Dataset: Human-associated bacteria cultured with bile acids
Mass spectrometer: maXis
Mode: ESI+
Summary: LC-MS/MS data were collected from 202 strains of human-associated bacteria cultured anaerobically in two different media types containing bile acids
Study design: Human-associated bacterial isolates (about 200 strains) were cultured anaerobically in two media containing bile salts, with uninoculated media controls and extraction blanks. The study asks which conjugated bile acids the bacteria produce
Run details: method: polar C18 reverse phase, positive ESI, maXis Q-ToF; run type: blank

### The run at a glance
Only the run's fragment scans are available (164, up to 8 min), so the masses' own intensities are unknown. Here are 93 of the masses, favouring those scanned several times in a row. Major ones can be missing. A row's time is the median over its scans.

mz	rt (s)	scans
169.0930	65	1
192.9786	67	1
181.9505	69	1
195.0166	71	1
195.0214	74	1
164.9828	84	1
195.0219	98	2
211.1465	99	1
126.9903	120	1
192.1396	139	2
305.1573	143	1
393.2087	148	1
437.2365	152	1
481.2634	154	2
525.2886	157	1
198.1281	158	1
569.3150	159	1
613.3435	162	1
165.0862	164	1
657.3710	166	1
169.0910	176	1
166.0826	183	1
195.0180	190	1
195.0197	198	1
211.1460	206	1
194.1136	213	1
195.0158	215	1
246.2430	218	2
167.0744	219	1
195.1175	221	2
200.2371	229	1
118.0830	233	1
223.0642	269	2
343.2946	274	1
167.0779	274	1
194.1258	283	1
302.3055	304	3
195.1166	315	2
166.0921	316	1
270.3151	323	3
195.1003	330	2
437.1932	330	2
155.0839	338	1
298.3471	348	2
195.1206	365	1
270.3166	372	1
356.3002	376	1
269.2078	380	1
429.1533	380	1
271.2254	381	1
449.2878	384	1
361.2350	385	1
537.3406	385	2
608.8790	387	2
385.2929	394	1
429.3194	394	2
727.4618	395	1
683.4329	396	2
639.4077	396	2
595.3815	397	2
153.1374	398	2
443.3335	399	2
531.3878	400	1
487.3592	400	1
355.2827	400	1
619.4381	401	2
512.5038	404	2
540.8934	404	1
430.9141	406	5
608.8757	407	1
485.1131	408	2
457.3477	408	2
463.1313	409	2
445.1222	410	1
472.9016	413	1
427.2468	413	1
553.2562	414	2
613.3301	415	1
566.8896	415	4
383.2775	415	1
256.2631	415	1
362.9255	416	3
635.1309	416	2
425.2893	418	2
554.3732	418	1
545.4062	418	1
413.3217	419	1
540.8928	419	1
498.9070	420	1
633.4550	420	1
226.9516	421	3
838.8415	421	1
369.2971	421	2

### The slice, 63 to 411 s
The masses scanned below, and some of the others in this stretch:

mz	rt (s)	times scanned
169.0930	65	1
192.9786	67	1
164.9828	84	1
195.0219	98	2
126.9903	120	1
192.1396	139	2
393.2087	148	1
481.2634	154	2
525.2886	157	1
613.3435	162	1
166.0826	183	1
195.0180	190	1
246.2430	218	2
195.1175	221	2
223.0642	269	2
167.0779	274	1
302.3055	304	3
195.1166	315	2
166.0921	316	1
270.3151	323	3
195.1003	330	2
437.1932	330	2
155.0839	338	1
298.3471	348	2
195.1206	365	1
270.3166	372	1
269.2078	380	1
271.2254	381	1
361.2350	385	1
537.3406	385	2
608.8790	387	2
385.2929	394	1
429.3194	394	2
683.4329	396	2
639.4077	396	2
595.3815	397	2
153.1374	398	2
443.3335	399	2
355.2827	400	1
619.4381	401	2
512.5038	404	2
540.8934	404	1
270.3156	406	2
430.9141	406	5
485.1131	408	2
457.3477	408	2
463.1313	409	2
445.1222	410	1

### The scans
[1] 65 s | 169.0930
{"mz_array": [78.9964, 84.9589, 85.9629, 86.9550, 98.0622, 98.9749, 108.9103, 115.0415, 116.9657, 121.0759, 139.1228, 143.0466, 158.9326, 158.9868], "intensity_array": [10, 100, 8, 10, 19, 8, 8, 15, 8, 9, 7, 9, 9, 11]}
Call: No confident formula. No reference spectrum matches.

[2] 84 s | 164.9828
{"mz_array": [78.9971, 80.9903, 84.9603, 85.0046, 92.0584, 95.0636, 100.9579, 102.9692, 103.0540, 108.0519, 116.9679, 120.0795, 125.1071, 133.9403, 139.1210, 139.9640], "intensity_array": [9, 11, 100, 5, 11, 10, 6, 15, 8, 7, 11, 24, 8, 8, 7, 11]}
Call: No confident formula. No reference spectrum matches.

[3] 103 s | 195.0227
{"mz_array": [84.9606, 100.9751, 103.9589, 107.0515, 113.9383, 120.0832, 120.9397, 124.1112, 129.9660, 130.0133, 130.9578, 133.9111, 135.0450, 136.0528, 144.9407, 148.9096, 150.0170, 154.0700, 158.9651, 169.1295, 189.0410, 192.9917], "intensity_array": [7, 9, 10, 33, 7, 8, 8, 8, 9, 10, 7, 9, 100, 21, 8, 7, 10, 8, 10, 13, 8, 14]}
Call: Mass differences fit C3H9NO2 to 103.9589. No confident formula. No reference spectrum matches.

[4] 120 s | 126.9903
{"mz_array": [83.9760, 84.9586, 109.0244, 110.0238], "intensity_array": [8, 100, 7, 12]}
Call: Reads as inorganic or metal-containing ion. (p = 0.65)

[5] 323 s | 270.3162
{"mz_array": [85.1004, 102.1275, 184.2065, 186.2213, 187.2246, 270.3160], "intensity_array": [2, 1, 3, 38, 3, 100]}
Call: The ion is C18H40N+. (p = 0.98). Class: Organonitrogen compounds. A better scan would help confirm this.
Fragment ions: 270.3160 precursor; 186.2213 C12H28N+ loss of C6H12; 184.2065 C12H26N+ loss of C6H14; 85.1004 C6H13+

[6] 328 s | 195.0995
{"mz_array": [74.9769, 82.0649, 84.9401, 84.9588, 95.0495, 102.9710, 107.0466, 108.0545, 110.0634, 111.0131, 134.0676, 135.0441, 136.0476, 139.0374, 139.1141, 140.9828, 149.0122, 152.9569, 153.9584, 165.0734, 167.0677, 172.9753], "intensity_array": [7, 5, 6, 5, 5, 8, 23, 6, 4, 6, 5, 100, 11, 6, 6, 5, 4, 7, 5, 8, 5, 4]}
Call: Ion formula probably C9H16NaO3+. A better scan would help confirm this. Much of the strong signal is not assigned to this ion.

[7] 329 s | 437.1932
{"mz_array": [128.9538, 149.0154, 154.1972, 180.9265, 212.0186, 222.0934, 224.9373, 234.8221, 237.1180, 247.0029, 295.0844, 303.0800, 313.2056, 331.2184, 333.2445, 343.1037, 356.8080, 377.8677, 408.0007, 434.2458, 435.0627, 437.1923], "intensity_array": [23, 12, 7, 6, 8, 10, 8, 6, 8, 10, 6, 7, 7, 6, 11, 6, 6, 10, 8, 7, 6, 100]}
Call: Ion formula probably C24H30NaO6+. A better scan would help confirm this.

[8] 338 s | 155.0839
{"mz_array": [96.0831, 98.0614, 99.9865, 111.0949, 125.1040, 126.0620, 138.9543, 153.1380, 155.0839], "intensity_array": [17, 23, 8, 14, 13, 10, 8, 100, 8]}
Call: Mass differences fit CO2 to 111.0949. No confident formula. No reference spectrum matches.

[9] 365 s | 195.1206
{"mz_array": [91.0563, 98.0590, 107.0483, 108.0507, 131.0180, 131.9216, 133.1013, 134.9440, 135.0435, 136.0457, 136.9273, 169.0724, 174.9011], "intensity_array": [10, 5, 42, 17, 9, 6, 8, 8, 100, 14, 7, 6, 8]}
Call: The ion is C11H16NO2+. What was isolated is the M+1 isotope of that ion. (p = 0.97)

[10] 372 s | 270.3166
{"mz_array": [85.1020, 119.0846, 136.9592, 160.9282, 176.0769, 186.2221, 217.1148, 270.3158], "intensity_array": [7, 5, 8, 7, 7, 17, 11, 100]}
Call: Ion formula probably C18H40N+.

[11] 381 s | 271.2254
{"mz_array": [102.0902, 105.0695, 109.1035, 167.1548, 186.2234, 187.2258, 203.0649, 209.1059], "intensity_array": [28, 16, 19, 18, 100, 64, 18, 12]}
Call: No confident formula. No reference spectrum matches.

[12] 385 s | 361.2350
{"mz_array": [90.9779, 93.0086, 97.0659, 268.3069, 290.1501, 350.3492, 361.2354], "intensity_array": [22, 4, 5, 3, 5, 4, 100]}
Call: Ion formula probably C20H34NaO4+. A better scan would help confirm this.

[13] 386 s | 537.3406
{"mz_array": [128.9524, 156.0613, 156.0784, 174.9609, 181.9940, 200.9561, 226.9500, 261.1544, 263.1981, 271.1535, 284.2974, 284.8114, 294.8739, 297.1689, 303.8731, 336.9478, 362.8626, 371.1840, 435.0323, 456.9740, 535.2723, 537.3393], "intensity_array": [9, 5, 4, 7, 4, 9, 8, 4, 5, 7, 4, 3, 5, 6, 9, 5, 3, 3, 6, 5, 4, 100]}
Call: Ion formula probably C28H50NaO8+. A better scan would help confirm this.

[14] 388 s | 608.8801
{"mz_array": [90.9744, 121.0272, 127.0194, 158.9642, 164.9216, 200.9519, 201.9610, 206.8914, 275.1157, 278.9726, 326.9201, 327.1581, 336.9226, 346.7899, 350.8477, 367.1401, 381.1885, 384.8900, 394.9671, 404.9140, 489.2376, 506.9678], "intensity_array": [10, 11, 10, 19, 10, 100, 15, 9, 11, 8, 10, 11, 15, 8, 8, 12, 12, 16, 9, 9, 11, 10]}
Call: Reads as inorganic or metal-containing ion. (p = 0.65)

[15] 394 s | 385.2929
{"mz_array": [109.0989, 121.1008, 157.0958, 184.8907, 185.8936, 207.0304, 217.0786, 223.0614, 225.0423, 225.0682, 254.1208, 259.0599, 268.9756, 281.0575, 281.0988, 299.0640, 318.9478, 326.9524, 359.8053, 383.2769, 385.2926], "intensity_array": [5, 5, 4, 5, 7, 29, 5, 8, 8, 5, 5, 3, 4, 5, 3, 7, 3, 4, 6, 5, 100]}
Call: Reads as siloxane background ion. A better scan would help confirm this. (p = 0.93)

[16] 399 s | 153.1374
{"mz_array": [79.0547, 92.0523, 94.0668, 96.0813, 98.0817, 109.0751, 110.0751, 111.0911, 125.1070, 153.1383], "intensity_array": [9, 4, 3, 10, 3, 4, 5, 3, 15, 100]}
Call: Mass differences fit C2H4 to 125.1070, C3H6 to 111.0911. Small ions: 125.1070 C7H13N2+, 111.0911 C6H11N2+, 109.0751 C6H9N2+, 96.0813 C6H10N+, 79.0547 C6H7+. No confident formula. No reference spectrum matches.

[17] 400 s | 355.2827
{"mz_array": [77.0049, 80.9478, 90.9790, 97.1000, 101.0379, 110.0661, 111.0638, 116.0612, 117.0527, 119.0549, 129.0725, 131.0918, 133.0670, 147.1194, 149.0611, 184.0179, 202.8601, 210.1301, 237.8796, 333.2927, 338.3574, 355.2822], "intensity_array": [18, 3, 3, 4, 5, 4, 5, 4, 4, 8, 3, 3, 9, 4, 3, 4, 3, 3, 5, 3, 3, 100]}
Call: Ion formula probably C21H39O4+. A better scan would help confirm this.

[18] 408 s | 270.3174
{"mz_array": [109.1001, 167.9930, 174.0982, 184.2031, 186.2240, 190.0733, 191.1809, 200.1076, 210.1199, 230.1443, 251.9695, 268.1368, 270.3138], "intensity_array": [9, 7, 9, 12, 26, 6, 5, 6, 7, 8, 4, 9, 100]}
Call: The ion is C18H40N+. A better scan would help confirm this.

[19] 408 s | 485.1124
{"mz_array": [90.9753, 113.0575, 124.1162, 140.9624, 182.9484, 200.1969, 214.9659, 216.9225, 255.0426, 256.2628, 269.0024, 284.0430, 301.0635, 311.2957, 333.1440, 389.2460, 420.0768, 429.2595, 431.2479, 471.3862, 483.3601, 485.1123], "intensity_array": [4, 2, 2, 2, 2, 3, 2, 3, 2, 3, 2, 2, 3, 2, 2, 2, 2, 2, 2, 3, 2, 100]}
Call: Ion formula probably C23H21F3N2NaO3S+. Another ion of the same compound would help confirm this.

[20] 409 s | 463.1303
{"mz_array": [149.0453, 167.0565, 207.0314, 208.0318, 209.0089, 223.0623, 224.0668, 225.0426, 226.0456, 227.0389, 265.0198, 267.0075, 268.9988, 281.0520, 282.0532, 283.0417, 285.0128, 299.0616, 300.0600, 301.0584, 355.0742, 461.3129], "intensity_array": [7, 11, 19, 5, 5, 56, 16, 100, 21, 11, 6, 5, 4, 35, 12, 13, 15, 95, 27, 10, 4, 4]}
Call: No confident formula. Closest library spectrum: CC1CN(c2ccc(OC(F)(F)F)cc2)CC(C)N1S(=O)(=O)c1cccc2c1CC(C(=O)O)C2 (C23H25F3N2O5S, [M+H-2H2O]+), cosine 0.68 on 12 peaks; too weak to name it.

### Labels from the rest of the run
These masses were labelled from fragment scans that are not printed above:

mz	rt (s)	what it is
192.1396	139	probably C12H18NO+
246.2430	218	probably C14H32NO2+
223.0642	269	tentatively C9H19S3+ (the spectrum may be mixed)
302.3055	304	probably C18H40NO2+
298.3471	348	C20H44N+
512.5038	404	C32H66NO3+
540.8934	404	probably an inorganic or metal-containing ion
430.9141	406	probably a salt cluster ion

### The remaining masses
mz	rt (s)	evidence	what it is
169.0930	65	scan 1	unknown
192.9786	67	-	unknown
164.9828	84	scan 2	unknown
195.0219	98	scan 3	unknown
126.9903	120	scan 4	probably an inorganic or metal-containing ion
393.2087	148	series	likely a PEG-type polymer or detergent, in a series 44.026 Da apart in neutral mass
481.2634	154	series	likely a PEG-type polymer or detergent, in a series 44.026 Da apart in neutral mass
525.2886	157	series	likely a PEG-type polymer or detergent, in a series 44.026 Da apart in neutral mass
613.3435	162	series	likely a PEG-type polymer or detergent, in a series 44.026 Da apart in neutral mass
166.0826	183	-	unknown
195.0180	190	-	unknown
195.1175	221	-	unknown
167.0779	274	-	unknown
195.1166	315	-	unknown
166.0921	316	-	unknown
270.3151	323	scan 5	probably C18H40N+
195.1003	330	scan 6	tentatively C9H16NaO3+ (the spectrum may be mixed)
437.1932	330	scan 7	tentatively C24H30NaO6+
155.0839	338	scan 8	unknown
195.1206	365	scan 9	perhaps an isotope peak of C11H16NO2+
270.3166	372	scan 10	tentatively C18H40N+
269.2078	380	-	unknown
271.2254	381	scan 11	unknown
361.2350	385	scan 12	tentatively C20H34NaO4+
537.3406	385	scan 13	tentatively C28H50NaO8+
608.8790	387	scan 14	probably an inorganic or metal-containing ion
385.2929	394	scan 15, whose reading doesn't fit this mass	unknown
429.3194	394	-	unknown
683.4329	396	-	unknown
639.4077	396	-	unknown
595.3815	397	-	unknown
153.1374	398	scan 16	unknown
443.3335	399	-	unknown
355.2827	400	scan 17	tentatively C21H39O4+
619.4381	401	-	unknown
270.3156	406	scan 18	probably C18H40N+
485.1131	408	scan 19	tentatively C23H21F3N2NaO3S+
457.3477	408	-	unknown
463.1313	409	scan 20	unknown
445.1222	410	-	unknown